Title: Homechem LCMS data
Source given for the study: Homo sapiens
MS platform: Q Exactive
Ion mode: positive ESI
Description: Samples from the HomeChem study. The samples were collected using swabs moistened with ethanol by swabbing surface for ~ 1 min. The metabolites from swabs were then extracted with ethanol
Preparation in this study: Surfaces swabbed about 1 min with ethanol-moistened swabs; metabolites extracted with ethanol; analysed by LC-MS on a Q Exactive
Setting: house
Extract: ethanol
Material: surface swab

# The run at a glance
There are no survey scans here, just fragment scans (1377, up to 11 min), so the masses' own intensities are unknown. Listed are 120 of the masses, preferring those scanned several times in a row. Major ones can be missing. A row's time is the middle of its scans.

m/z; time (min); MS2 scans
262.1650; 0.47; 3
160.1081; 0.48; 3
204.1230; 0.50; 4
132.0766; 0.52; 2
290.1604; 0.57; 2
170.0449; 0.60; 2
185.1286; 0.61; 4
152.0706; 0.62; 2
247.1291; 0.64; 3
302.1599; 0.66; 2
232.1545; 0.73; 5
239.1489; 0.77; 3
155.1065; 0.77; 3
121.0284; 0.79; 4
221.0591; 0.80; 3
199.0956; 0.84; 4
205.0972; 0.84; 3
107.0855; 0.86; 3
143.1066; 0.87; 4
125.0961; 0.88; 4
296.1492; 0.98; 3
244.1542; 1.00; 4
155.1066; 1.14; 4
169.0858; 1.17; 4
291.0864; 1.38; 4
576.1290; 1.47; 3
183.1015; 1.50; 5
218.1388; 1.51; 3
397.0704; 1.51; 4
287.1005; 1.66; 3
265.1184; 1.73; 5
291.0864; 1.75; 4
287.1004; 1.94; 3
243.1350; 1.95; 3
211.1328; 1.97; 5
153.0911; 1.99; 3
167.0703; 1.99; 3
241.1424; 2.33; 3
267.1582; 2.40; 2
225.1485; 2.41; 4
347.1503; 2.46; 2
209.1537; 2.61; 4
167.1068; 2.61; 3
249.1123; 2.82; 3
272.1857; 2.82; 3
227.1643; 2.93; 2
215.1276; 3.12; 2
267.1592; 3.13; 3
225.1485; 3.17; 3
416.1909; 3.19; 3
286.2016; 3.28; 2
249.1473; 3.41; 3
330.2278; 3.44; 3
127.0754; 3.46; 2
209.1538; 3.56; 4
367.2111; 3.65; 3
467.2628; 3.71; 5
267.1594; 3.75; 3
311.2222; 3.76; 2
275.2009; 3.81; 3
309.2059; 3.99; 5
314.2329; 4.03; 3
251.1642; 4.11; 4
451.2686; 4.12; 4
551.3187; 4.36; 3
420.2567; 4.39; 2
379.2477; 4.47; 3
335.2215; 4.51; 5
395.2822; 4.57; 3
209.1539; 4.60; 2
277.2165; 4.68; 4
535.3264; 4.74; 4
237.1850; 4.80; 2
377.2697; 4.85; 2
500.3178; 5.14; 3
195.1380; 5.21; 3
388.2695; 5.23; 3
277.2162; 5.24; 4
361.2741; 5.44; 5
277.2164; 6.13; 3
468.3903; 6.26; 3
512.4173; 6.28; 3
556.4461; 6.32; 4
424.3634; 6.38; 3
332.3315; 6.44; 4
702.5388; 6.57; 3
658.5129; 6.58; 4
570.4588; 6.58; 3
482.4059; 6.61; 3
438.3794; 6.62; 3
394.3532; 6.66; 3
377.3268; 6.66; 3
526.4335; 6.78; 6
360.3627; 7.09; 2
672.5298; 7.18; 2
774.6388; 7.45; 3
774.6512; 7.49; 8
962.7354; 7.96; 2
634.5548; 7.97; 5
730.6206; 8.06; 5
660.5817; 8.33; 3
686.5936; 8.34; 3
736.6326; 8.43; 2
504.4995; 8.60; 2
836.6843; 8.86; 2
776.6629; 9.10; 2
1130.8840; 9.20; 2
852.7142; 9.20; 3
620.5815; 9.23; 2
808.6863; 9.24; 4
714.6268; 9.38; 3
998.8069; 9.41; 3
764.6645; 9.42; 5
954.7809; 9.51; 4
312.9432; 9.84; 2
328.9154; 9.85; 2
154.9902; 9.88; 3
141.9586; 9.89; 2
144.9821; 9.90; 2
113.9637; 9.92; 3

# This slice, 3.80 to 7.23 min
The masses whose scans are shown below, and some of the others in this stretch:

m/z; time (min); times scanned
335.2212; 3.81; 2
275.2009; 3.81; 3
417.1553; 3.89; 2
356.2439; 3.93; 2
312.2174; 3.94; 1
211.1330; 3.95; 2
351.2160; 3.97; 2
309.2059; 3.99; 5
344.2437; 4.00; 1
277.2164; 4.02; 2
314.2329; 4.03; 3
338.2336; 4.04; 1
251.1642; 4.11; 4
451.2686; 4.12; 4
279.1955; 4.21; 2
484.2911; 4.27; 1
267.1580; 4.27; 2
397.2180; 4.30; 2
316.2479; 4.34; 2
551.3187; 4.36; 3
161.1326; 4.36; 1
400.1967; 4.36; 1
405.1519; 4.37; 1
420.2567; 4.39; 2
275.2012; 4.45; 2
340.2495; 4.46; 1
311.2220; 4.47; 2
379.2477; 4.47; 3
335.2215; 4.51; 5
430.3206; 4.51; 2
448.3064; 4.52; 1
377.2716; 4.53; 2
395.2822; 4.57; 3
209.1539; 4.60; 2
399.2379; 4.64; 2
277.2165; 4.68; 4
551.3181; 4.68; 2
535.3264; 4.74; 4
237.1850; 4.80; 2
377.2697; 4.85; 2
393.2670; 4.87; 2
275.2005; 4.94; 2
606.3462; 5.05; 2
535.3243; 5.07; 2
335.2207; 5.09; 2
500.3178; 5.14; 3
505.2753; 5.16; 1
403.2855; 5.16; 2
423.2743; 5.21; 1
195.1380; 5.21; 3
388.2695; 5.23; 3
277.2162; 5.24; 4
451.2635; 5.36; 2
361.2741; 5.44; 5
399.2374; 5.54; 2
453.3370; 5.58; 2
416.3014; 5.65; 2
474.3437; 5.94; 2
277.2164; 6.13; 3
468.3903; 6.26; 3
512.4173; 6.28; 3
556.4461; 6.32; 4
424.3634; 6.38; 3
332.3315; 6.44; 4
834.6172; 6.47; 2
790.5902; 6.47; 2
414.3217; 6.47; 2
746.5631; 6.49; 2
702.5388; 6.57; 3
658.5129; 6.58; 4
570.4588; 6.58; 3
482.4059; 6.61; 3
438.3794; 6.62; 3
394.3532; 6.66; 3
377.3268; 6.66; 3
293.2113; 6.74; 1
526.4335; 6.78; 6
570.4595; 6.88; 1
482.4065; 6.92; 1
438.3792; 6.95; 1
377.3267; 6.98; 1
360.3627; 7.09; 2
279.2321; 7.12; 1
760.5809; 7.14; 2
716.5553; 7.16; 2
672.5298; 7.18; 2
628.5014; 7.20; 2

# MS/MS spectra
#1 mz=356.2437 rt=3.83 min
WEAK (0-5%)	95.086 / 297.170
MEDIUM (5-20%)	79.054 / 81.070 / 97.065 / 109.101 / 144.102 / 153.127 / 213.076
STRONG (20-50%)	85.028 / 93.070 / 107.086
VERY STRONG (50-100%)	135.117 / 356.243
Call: Ion formula C19H34NO5+; adduct and structure open. (p = 0.99).
Annotated peaks: m/z 79.054 C6H7+ | m/z 81.070 C6H9+ | m/z 85.028 C4H5O2+ | m/z 93.070 C7H9+ | m/z 95.086 C7H11+ | m/z 97.065 C6H9O+ | m/z 107.086 C8H11+ | m/z 109.101 C8H13+ | m/z 135.117 C10H15+ | m/z 144.102 C7H14NO2+ | m/z 153.127 C10H17O+ | m/z 213.076 C10H13O5+ (C9H21N lost) | m/z 297.170 C16H25O5+ (C3H9N lost) | m/z 356.243 C19H34NO5+ precursor

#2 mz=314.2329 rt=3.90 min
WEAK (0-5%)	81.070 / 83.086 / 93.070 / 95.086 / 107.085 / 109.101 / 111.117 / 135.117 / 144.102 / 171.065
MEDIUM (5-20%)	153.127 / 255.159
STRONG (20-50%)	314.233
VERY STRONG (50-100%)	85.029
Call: [M+H]+ of CAR 10:1, C17H31NO4 (rule-based lipid annotation).
Annotated peaks: m/z 85.029 C4H5O2+ | m/z 135.117 C10H15+ (C7H17NO4 lost) | m/z 153.127 C10H17O+ (C7H15NO3 lost) | m/z 255.159 C14H23O4+ (C3H9N lost) | m/z 314.233 C17H32NO4+ precursor

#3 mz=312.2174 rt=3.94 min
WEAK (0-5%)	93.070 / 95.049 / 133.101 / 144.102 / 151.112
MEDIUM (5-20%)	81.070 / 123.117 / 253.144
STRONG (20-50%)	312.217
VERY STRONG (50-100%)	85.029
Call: [M+H]+ of CAR 10:2, C17H29NO4 (rule-based lipid annotation). Double-bond position and branching are not determined.
Annotated peaks: m/z 81.070 C6H9+ | m/z 85.029 C4H5O2+ | m/z 123.117 C9H15+ (C8H15NO4 lost) | m/z 253.144 C14H21O4+ (C3H9N lost) | m/z 312.217 C17H30NO4+ precursor

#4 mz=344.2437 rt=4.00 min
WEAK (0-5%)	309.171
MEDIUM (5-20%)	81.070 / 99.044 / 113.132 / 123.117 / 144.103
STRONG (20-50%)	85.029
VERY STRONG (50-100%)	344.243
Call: Lipid: CAR 11:1;O (C18H33NO5, [M+H]+).
Annotated peaks: m/z 81.070 C6H9+ | m/z 85.029 C4H5O2+ | m/z 99.044 C5H7O2+ | m/z 113.132 C8H17+ | m/z 123.117 C9H15+ | m/z 144.103 C7H14NO2+ | m/z 344.243 C18H34NO5+ precursor

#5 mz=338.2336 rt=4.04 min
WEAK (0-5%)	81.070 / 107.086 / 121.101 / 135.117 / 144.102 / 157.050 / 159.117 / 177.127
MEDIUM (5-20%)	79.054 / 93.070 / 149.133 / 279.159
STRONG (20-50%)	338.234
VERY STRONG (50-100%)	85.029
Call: Fragments are those of a acylcarnitine. Mass fits CAR 12:3, C19H31NO4, as [M+H]+. The chain is known only by its carbons and double bonds.
Annotated peaks: m/z 79.054 C6H7+ | m/z 85.029 C4H5O2+ | m/z 93.070 C7H9+ | m/z 107.086 C8H11+ | m/z 149.133 C11H17+ (C8H15NO4 lost) | m/z 279.159 C16H23O4+ (C3H9N lost) | m/z 338.234 C19H32NO4+ precursor

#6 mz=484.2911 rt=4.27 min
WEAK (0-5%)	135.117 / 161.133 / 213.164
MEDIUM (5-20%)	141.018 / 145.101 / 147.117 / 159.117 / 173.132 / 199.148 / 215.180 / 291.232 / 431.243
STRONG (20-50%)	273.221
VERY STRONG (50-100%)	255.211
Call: [M+NH4]+ of C25H38O8; probably Androsterone glucuronide, CC12CCC3C(CCC4CC(OC5OC(C(=O)O)C(O)C(O)C5O)CCC43C)C1CCC2=O or a near isomer. (p = 0.75). Class: Steroids and steroid derivatives.
Annotated peaks: m/z 135.117 C10H15+ | m/z 141.018 C6H5O4+ | m/z 145.101 C11H13+ | m/z 147.117 C11H15+ | m/z 159.117 C12H15+ | m/z 173.132 C13H17+ | m/z 199.148 C15H19+ | m/z 215.180 C16H23+ | m/z 255.211 C19H27+ | m/z 273.221 C19H29O+ | m/z 291.232 C19H31O2+ (C6H11NO6 lost) | m/z 431.243 C25H35O6+ (2 H2O + NH3 lost)

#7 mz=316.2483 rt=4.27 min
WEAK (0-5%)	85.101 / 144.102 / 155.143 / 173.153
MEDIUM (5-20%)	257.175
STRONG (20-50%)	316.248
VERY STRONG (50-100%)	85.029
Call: acylcarnitine; CAR 10:0; C17H33NO4; [M+H]+. Branching and the place of the chain on the backbone are not determined.
Annotated peaks: m/z 85.029 C4H5O2+ | m/z 257.175 C14H25O4+ (C3H9N lost) | m/z 316.248 C17H34NO4+ precursor

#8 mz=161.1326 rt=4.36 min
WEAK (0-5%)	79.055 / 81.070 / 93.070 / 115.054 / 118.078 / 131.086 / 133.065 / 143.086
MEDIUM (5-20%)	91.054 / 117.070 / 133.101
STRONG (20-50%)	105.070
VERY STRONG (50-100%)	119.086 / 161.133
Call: Ion formula C12H17+; adduct and structure open. (p = 1.00).
Annotated peaks: m/z 81.070 C6H9+ (C6H8 lost) | m/z 91.054 C7H7+ (C5H10 lost) | m/z 105.070 C8H9+ (C4H8 lost) | m/z 117.070 C9H9+ (C3H8 lost) | m/z 119.086 C9H11+ (C3H6 lost) | m/z 133.101 C10H13+ (C2H4 lost) | m/z 161.133 C12H17+ precursor

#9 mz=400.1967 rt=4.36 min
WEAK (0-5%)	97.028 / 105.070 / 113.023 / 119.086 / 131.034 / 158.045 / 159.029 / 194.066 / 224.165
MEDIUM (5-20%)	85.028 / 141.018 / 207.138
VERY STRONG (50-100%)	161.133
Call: [M+NH4]+ of C19H26O8; probably CC(C)Cc1ccc(C(C)C(=O)OC2OC(C(=O)O)C(O)C(O)C2O)cc1 or a near isomer. (p = 0.71). Class: Organooxygen compounds.
Annotated peaks: m/z 85.028 C4H5O2+ | m/z 141.018 C6H5O4+ | m/z 161.133 C12H17+ | m/z 207.138 C13H19O2+ (C6H11NO6 lost)

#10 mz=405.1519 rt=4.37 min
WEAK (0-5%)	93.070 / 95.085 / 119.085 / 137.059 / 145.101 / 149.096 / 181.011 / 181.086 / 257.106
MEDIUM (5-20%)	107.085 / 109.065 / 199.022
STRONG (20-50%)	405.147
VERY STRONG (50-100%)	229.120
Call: Elutes with scan 9, and together they fit one molecule, C19H26O8, as [M+NH4]+ there and [M+Na]+ here. So this ion is probably C19H26NaO8+.
Annotated peaks: m/z 93.070 C7H9+ | m/z 95.085 C7H11+ | m/z 107.085 C8H11+ | m/z 109.065 C7H9O+ | m/z 119.085 C9H11+ | m/z 145.101 C11H13+ | m/z 181.011 C6H6NaO5+ | m/z 199.022 C6H8NaO6+ | m/z 229.120 C13H18NaO2+ (C6H8O6 lost)
Structure candidates for C19H26O8 [M+Na]+, most likely first: CC(C)Cc1ccc(C(C)C(=O)OC2OC(C(=O)O)C(O)C(O)C2O)cc1 0.18 | something else 0.82

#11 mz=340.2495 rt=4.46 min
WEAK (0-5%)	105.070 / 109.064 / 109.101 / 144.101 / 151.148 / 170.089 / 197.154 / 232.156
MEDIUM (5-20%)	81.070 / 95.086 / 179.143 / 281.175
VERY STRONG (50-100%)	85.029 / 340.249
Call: Level 3: CAR 12:2 | C19H33NO4 | [M+H]+.
Annotated peaks: m/z 81.070 C6H9+ | m/z 85.029 C4H5O2+ | m/z 95.086 C7H11+ | m/z 109.064 C7H9O+ | m/z 144.101 C7H14NO2+ (C12H20O2 lost) | m/z 179.143 C12H19O+ (C7H15NO3 lost) | m/z 197.154 C12H21O2+ (C7H13NO2 lost) | m/z 281.175 C16H25O4+ (C3H9N lost) | m/z 340.249 C19H34NO4+ precursor

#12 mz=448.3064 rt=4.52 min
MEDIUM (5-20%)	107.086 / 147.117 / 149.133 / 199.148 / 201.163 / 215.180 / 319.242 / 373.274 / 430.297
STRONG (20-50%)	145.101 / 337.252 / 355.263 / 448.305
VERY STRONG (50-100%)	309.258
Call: Ion formula C26H42NO5+; adduct and structure open. (p = 1.00). Class: Steroids and steroid derivatives.
Annotated peaks: m/z 107.086 C8H11+ | m/z 145.101 C11H13+ | m/z 147.117 C11H15+ | m/z 149.133 C11H17+ | m/z 199.148 C15H19+ | m/z 201.163 C15H21+ | m/z 215.180 C16H23+ | m/z 309.258 C23H33+ (C3H9NO5 lost) | m/z 319.242 C24H31+ | m/z 337.252 C24H33O+ | m/z 355.263 C24H35O2+ (C2H7NO3 lost) | m/z 373.274 C24H37O3+ (C2H5NO2 lost) | m/z 448.305 C26H42NO5+ precursor

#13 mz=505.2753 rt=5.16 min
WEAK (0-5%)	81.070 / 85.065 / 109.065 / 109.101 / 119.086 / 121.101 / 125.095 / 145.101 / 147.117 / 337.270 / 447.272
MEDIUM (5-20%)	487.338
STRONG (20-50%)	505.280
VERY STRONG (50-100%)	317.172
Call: Likely formula C26H42O8 ([M+Na]+, ion C26H42NaO8+). (p = 0.92).
Annotated peaks: m/z 109.065 C7H9O+ | m/z 109.101 C8H13+ | m/z 119.086 C9H11+ | m/z 317.172 C17H26NaO4+ (C9H16O4 lost) | m/z 447.272 C24H40NaO6+ (C2H2O2 lost) | m/z 505.280 C26H42NaO8+ precursor

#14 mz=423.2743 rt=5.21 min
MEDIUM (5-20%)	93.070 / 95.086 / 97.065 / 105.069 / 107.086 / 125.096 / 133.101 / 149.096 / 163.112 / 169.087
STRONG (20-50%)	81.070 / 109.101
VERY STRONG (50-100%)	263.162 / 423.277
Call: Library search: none. No confident formula. Small ions: 163.112 C11H15O+, 149.096 C10H13O+, 133.101 C10H13+, 125.096 C8H13O+, 109.101 C8H13+, 107.086 C8H11+, 105.069 C8H9+, 97.065 C6H9O+, 95.086 C7H11+, 93.070 C7H9+, 81.070 C6H9+.

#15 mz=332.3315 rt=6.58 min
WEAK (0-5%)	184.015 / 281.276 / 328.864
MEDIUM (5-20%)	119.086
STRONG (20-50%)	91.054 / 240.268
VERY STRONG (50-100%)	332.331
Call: [M]+ of C23H42N: Benzyl-dimethyl-tetradecylammonium, CCCCCCCCCCCCCC[N+](C)(C)Cc1ccccc1, or an isomer much like it. (p = 0.97). Class: Benzene and substituted derivatives.
Annotated peaks: m/z 91.054 C7H7+ | m/z 119.086 C9H11+ | m/z 240.268 C16H34N+ (C7H8 lost) | m/z 332.331 C23H42N+ precursor

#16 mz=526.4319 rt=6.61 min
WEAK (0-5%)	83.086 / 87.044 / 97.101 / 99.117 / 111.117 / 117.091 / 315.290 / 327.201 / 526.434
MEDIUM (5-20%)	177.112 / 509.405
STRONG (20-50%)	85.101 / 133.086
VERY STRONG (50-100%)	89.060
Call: Likely formula C27H56O8 ([M+NH4]+, ion C27H60NO8+). (p = 0.96).
Annotated peaks: m/z 85.101 C6H13+ | m/z 87.044 C4H7O2+ | m/z 327.201 C14H31O8+ (C13H29N lost) | m/z 509.405 C27H57O8+ (NH3 lost) | m/z 526.434 C27H60NO8+ precursor
Structure candidates for C27H56O8 [M+NH4]+, most likely first: CCCCCCCCCCCCCOCCOCCOCCOCCOCCOCCOCCO 0.19 | CCCCCCCCCCCC(C)OCCOCCOCCOCCOCCOCCOCCO (in silico) 0.10 | something else 0.71

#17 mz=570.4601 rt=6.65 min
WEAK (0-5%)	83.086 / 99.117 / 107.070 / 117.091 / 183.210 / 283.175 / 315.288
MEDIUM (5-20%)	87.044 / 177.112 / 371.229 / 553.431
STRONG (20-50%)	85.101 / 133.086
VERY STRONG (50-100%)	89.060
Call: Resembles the [M+NH4]+ spectrum of Polidocanol (CCCCCCCCCCCCOCCOCCOCCOCCOCCOCCOCCOCCOCCO, m/z 600.4681); the precursor differs by -CH2O. 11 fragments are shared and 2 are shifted. Likely C29H60O9, observed as [M+NH4]+. The formula is firmer than the structure.
Annotated peaks: m/z 83.086 C6H11+ | m/z 85.101 C6H13+ | m/z 87.044 C4H7O2+ | m/z 89.060 C4H9O2+ | m/z 99.117 C7H15+ | m/z 107.070 C4H11O3+ | m/z 117.091 C6H13O2+ | m/z 133.086 C6H13O3+ | m/z 177.112 C8H17O4+ | m/z 183.210 C13H27+ | m/z 283.175 C12H27O7+ | m/z 371.229 C16H35O9+ (C13H29N lost) | m/z 553.431 C29H61O9+ (NH3 lost)

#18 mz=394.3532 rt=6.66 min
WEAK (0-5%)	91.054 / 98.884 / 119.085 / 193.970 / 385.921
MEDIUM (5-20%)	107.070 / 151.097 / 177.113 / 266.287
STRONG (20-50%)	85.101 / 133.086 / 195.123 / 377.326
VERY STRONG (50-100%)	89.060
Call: Likely formula C21H44O5 ([M+NH4]+, ion C21H48NO5+). (p = 0.93). Class: Organooxygen compounds.
Annotated peaks: m/z 85.101 C6H13+ | m/z 91.054 C7H7+ | m/z 107.070 C4H11O3+ | m/z 119.085 C9H11+ | m/z 151.097 C6H15O4+ | m/z 195.123 C8H19O5+ (C13H29N lost) | m/z 377.326 C21H45O5+ (NH3 lost)
Structure candidates for C21H44O5 [M+NH4]+, most likely first: 2-[2-[2-(2-tridecoxyethoxy)ethoxy]ethoxy]ethanol, CCCCCCCCCCCCCOCCOCCOCCOCCO 0.13 | 2-[2-[2-(2-tridecan-7-yloxyethoxy)ethoxy]ethoxy]ethanol, CCCCCCC(CCCCCC)OCCOCCOCCOCCO 0.06 | CCCCCCCCCCCC(C)OCCOCCOCCOCCO (in silico) 0.04 | something else 0.77

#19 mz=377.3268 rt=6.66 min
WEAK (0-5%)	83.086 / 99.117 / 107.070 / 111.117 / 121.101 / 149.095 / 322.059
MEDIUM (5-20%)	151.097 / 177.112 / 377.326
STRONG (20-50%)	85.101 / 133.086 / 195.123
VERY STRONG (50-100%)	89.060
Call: Elutes with scan 18, and the two masses fit one molecule, C21H44O5, as [M+NH4]+ there and [M+H]+ here. The ion is then C21H45O5+.
Annotated peaks: m/z 85.101 C6H13+ | m/z 151.097 C6H15O4+ | m/z 195.123 C8H19O5+ (C13H26 lost) | m/z 377.326 C21H45O5+ precursor

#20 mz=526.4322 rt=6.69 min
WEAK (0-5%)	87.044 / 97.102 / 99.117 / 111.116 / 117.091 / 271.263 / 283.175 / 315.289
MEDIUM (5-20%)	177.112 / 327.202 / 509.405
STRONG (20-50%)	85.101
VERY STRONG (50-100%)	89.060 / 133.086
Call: Likely formula C27H56O8 ([M+NH4]+, ion C27H60NO8+). (p = 0.96). Class: Organooxygen compounds.
Annotated peaks: m/z 85.101 C6H13+ | m/z 97.102 C7H13+ | m/z 327.202 C14H31O8+ (C13H29N lost) | m/z 509.405 C27H57O8+ (NH3 lost)
Structure candidates for C27H56O8 [M+NH4]+, most likely first: CCCCCCCCCCCCCOCCOCCOCCOCCOCCOCCOCCO 0.19 | CCCCCCCCCCCC(C)OCCOCCOCCOCCOCCOCCOCCO (in silico) 0.10 | something else 0.71

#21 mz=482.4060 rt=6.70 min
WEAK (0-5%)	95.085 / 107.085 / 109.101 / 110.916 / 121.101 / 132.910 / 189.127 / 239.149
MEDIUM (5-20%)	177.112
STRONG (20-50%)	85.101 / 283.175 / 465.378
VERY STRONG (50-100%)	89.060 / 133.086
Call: Likely formula C25H52O7 ([M+NH4]+, ion C25H56NO7+). (p = 0.96).
Annotated peaks: m/z 85.101 C6H13+ | m/z 109.101 C8H13+ | m/z 283.175 C12H27O7+ (C13H29N lost) | m/z 465.378 C25H53O7+ (NH3 lost)

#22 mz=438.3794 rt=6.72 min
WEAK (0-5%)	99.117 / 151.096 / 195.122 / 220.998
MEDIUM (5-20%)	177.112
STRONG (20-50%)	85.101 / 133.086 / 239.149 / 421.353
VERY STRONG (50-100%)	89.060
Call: Likely formula C23H48O6 ([M+NH4]+, ion C23H52NO6+). (p = 0.98). Class: Organooxygen compounds.
Annotated peaks: m/z 85.101 C6H13+ | m/z 151.096 C6H15O4+ | m/z 239.149 C10H23O6+ (C13H29N lost) | m/z 421.353 C23H49O6+ (NH3 lost)

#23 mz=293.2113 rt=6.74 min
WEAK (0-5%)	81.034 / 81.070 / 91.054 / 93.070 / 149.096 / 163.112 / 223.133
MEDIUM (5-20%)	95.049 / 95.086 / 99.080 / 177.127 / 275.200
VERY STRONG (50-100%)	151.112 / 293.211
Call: Ion formula C18H29O3+; adduct and structure open. (p = 1.00).
Annotated peaks: m/z 81.034 C5H5O+ | m/z 81.070 C6H9+ | m/z 91.054 C7H7+ | m/z 93.070 C7H9+ | m/z 95.049 C6H7O+ (C12H22O2 lost) | m/z 95.086 C7H11+ (C11H18O3 lost) | m/z 99.080 C6H11O+ (C12H18O2 lost) | m/z 149.096 C10H13O+ (C8H16O2 lost) | m/z 151.112 C10H15O+ (C8H14O2 lost) | m/z 163.112 C11H15O+ (C7H14O2 lost) | m/z 177.127 C12H17O+ (C6H12O2 lost) | m/z 223.133 C13H19O3+ (C5H10 lost) | m/z 275.200 C18H27O2+ (H2O lost) | m/z 293.211 C18H29O3+ precursor

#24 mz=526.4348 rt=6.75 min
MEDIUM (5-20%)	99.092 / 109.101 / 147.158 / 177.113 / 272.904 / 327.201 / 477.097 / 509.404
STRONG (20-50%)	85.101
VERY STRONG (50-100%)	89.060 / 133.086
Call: Likely formula C27H56O8 ([M+NH4]+, ion C27H60NO8+). (p = 0.95).
Annotated peaks: m/z 85.101 C6H13+ | m/z 109.101 C8H13+ | m/z 327.201 C14H31O8+ (C13H29N lost) | m/z 509.404 C27H57O8+ (NH3 lost)
Structure candidates for C27H56O8 [M+NH4]+, most likely first: CCCCCCCCCCCCCOCCOCCOCCOCCOCCOCCOCCO 0.19 | CCCCCCCCCCCC(C)OCCOCCOCCOCCOCCOCCOCCO (in silico) 0.10 | something else 0.71

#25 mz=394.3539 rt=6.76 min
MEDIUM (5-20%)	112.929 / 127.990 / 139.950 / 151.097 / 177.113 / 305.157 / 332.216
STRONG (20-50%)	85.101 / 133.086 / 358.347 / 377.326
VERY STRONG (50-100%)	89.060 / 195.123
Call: Likely formula C21H44O5 ([M+NH4]+, ion C21H48NO5+). (p = 0.93). Class: Organooxygen compounds.
Annotated peaks: m/z 85.101 C6H13+ | m/z 151.097 C6H15O4+ | m/z 195.123 C8H19O5+ (C13H29N lost) | m/z 377.326 C21H45O5+ (NH3 lost)
Structure candidates for C21H44O5 [M+NH4]+, most likely first: 2-[2-[2-(2-tridecoxyethoxy)ethoxy]ethoxy]ethanol, CCCCCCCCCCCCCOCCOCCOCCOCCO 0.13 | 2-[2-[2-(2-tridecan-7-yloxyethoxy)ethoxy]ethoxy]ethanol, CCCCCCC(CCCCCC)OCCOCCOCCOCCO 0.06 | CCCCCCCCCCCC(C)OCCOCCOCCOCCO (in silico) 0.04 | something else 0.77

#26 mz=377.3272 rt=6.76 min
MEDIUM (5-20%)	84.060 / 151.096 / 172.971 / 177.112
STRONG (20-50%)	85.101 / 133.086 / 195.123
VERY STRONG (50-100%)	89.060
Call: Elutes with scan 18, and together they fit one molecule, C21H44O5, as [M+NH4]+ there and [M+H]+ here. So this ion is probably C21H45O5+.
Annotated peaks: m/z 85.101 C6H13+ | m/z 151.096 C6H15O4+ | m/z 195.123 C8H19O5+ (C13H26 lost)
Structure candidates for C21H44O5 [M+H]+, most likely first: 2-[2-[2-(2-tridecoxyethoxy)ethoxy]ethoxy]ethanol, CCCCCCCCCCCCCOCCOCCOCCOCCO 0.43 | 2-[2-[2-[2-(11-methyldodecoxy)ethoxy]ethoxy]ethoxy]ethanol, CC(C)CCCCCCCCCCOCCOCCOCCOCCO 0.05 | something else 0.52

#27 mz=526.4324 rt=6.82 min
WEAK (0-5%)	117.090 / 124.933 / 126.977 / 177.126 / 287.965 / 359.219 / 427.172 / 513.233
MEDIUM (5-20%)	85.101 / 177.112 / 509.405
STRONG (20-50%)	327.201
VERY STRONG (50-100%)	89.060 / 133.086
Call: Likely formula C27H56O8 ([M+NH4]+, ion C27H60NO8+). (p = 0.96). Class: Organooxygen compounds.
Annotated peaks: m/z 85.101 C6H13+ | m/z 327.201 C14H31O8+ (C13H29N lost) | m/z 509.405 C27H57O8+ (NH3 lost)
Structure candidates for C27H56O8 [M+NH4]+, most likely first: CCCCCCCCCCCCCOCCOCCOCCOCCOCCOCCOCCO 0.19 | CCCCCCCCCCCC(C)OCCOCCOCCOCCOCCOCCOCCO (in silico) 0.10 | something else 0.71

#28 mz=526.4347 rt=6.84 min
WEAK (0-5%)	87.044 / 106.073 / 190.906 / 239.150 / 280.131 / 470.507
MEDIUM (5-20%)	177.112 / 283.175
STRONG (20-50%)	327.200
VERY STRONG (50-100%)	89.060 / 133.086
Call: Likely formula C27H56O8 ([M+NH4]+, ion C27H60NO8+). (p = 0.98). Class: Organooxygen compounds.
Annotated peaks: m/z 87.044 C4H7O2+ | m/z 283.175 C12H27O7+ | m/z 327.200 C14H31O8+ (C13H29N lost)
Structure candidates for C27H56O8 [M+NH4]+, most likely first: CCCCCCCCCCCCCOCCOCCOCCOCCOCCOCCOCCO 0.19 | CCCCCCCCCCCC(C)OCCOCCOCCOCCOCCOCCOCCO (in silico) 0.10 | something else 0.71

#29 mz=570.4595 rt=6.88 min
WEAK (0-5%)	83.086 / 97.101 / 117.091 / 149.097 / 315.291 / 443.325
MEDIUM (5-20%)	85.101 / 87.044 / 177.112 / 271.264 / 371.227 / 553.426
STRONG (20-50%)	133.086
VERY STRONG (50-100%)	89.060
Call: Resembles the [M+NH4]+ spectrum of Polidocanol (CCCCCCCCCCCCOCCOCCOCCOCCOCCOCCOCCOCCOCCO, m/z 600.4681); the precursor differs by -CH2O. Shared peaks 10, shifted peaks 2. So [M+NH4]+ of C29H60O9. The link is tentative.
Annotated peaks: m/z 83.086 C6H11+ | m/z 85.101 C6H13+ | m/z 87.044 C4H7O2+ | m/z 89.060 C4H9O2+ | m/z 97.101 C7H13+ | m/z 117.091 C6H13O2+ | m/z 133.086 C6H13O3+ | m/z 177.112 C8H17O4+ | m/z 271.264 C17H35O2+ | m/z 371.227 C16H35O9+ (C13H29N lost)

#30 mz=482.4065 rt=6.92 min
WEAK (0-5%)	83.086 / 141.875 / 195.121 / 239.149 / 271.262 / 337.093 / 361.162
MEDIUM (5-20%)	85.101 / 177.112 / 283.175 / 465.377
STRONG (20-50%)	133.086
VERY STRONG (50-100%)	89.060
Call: Likely formula C25H52O7 ([M+NH4]+, ion C25H56NO7+). (p = 0.97). Class: Organooxygen compounds.
Annotated peaks: m/z 85.101 C6H13+ | m/z 283.175 C12H27O7+ (C13H29N lost) | m/z 465.377 C25H53O7+ (NH3 lost)

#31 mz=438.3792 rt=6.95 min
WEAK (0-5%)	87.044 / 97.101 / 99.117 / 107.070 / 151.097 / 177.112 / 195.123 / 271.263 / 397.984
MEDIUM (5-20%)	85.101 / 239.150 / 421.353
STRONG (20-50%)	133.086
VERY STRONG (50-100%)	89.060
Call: Likely formula C23H48O6 ([M+NH4]+, ion C23H52NO6+). (p = 0.98).
Annotated peaks: m/z 85.101 C6H13+ | m/z 239.150 C10H23O6+ (C13H29N lost) | m/z 421.353 C23H49O6+ (NH3 lost)

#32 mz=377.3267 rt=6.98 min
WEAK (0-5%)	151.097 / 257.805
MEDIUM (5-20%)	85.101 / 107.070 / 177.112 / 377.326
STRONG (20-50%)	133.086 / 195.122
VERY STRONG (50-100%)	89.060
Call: Ion formula C21H45O5+; adduct and structure open. (p = 1.00). Class: Organooxygen compounds.
Annotated peaks: m/z 85.101 C6H13+ | m/z 107.070 C4H11O3+ | m/z 151.097 C6H15O4+ | m/z 195.122 C8H19O5+ (C13H26 lost) | m/z 377.326 C21H45O5+ precursor

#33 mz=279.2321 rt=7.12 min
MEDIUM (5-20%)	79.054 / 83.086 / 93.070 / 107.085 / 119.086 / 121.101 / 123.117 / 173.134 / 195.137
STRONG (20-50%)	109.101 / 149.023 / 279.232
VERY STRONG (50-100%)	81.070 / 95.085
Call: Ion formula C18H31O2+; adduct and structure open. (p = 1.00). Class: Fatty Acyls.
Annotated peaks: m/z 79.054 C6H7+ | m/z 81.070 C6H9+ (C12H22O2 lost) | m/z 83.086 C6H11+ (C12H20O2 lost) | m/z 93.070 C7H9+ (C11H22O2 lost) | m/z 95.085 C7H11+ (C11H20O2 lost) | m/z 107.085 C8H11+ (C10H20O2 lost) | m/z 109.101 C8H13+ (C10H18O2 lost) | m/z 119.086 C9H11+ (C9H20O2 lost) | m/z 121.101 C9H13+ (C9H18O2 lost) | m/z 123.117 C9H15+ (C9H16O2 lost) | m/z 195.137 C12H19O2+ (C6H12 lost) | m/z 279.232 C18H31O2+ precursor

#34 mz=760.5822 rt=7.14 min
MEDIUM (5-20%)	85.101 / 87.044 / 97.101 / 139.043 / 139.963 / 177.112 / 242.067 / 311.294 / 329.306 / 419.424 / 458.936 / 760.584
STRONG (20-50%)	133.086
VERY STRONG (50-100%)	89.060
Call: Likely formula C38H78O13 ([M+NH4]+, ion C38H82NO13+). (p = 0.92). Class: Organooxygen compounds.
Annotated peaks: m/z 85.101 C6H13+ | m/z 87.044 C4H7O2+ | m/z 89.060 C4H9O2+ | m/z 97.101 C7H13+ | m/z 133.086 C6H13O3+ | m/z 177.112 C8H17O4+ | m/z 311.294 C20H39O2+ | m/z 329.306 C20H41O3+ | m/z 760.584 C38H82NO13+ precursor

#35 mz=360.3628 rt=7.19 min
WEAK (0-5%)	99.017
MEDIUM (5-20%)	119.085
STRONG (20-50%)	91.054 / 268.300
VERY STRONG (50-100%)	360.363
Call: [M]+ of C25H46N: Cetalkonium, CCCCCCCCCCCCCCCC[N+](C)(C)Cc1ccccc1, or an isomer much like it. (p = 0.97). Class: Benzene and substituted derivatives.
Annotated peaks: m/z 91.054 C7H7+ | m/z 119.085 C9H11+ | m/z 268.300 C18H38N+ (C7H8 lost) | m/z 360.363 C25H46N+ precursor

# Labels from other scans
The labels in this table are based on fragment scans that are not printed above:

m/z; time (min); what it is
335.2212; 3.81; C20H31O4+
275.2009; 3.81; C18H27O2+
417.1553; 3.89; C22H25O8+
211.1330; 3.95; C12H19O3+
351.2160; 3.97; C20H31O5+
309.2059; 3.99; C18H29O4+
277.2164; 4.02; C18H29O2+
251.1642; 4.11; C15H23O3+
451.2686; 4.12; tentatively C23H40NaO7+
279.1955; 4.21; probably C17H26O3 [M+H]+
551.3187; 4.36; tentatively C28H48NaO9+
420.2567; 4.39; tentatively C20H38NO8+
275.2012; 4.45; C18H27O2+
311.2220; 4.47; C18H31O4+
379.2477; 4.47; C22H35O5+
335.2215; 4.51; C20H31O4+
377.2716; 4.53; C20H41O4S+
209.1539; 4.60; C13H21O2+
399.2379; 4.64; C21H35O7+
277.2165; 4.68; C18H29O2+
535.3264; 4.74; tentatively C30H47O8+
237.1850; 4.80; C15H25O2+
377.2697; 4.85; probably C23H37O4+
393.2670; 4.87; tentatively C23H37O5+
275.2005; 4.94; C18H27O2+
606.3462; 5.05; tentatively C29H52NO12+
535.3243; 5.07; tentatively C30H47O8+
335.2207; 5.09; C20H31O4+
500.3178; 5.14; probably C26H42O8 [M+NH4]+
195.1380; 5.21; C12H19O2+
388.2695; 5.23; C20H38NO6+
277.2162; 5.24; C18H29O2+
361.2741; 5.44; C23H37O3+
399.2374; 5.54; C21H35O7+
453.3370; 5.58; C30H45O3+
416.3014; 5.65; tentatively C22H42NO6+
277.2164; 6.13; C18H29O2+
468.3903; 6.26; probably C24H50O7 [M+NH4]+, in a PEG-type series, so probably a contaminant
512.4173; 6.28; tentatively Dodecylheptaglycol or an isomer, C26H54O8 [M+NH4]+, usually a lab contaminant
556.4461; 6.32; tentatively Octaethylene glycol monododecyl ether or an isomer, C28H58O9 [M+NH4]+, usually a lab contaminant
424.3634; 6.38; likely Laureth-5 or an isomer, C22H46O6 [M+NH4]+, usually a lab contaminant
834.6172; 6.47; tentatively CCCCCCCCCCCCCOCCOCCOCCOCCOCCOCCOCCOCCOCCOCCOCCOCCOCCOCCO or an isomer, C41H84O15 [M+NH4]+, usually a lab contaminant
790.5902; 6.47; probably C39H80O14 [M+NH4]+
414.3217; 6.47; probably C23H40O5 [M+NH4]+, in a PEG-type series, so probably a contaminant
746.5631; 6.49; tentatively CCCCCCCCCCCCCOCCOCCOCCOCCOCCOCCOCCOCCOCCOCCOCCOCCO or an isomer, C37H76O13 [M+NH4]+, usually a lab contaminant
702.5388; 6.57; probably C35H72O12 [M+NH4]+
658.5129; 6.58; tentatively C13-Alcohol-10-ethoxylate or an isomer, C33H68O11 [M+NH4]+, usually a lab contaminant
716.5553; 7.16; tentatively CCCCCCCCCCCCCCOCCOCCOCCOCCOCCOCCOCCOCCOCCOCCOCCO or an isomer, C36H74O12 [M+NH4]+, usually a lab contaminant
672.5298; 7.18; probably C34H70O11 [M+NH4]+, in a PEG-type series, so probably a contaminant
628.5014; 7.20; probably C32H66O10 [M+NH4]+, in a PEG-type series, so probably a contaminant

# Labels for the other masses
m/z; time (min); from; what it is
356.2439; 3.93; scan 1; C19H34NO5+
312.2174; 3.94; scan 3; CAR 10:2, C17H29NO4 [M+H]+
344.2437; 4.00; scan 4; CAR 11:1;O, C18H33NO5 [M+H]+
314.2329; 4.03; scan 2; CAR 10:1, C17H31NO4 [M+H]+
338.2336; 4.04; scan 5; CAR 12:3, C19H31NO4 [M+H]+
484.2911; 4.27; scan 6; likely Androsterone glucuronide or an isomer, C25H38O8 [M+NH4]+
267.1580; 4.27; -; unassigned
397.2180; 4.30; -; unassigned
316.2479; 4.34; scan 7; CAR 10:0, C17H33NO4 [M+H]+
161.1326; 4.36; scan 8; C12H17+
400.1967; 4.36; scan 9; likely CC(C)Cc1ccc(C(C)C(=O)OC2OC(C(=O)O)C(O)C(O)C2O)cc1 or an isomer, C19H26O8 [M+NH4]+
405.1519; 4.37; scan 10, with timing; probably [M+Na]+ of the molecule that gives 400.1967 (C19H26O8)
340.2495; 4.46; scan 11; CAR 12:2, C19H33NO4 [M+H]+
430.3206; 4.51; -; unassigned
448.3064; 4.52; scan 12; C26H42NO5+
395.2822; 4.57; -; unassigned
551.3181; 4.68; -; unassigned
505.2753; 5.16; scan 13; probably C26H42O8 [M+Na]+
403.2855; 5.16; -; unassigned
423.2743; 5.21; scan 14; unassigned
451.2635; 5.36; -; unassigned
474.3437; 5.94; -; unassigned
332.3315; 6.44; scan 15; Benzyl-dimethyl-tetradecylammonium or an isomer, C23H42N [M]+, usually a lab contaminant
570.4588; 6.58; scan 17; probably C29H60O9 [M+NH4]+, in a PEG-type series, so probably a contaminant
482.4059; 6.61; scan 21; probably C25H52O7 [M+NH4]+, in a PEG-type series, so probably a contaminant
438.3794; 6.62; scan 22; probably C23H48O6 [M+NH4]+, in a PEG-type series, so probably a contaminant
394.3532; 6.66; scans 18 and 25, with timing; probably [M+NH4]+ of the molecule that gives 377.3268 (C21H44O5)
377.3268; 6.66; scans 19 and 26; probably C21H44O5 [M+H]+
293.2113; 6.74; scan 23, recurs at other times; C18H29O3+ (perhaps background, or a peak's tail)
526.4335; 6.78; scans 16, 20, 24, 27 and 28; probably C27H56O8 [M+NH4]+, in a PEG-type series, so probably a contaminant
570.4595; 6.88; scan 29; probably C29H60O9 [M+NH4]+, in a PEG-type series, so probably a contaminant
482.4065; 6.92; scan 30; probably C25H52O7 [M+NH4]+, in a PEG-type series, so probably a contaminant
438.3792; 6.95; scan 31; probably C23H48O6 [M+NH4]+, in a PEG-type series, so probably a contaminant
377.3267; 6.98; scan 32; C21H45O5+
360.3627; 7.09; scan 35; Cetalkonium or an isomer, C25H46N [M]+, usually a lab contaminant
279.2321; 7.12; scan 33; C18H31O2+
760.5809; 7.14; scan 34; probably C38H78O13 [M+NH4]+, in a PEG-type series, so probably a contaminant

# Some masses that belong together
- At 4.36 min, 2 masses probably come from one molecule, likely CC(C)Cc1ccc(C(C)C(=O)OC2OC(C(=O)O)C(O)C(O)C2O)cc1 or an isomer (C19H26O8): 400.1967 [M+NH4]+ and 405.1519 [M+Na]+.
- At 6.66 min, 2 masses probably come from one molecule, C21H44O5: 377.3268 [M+H]+ and 394.3532 [M+NH4]+.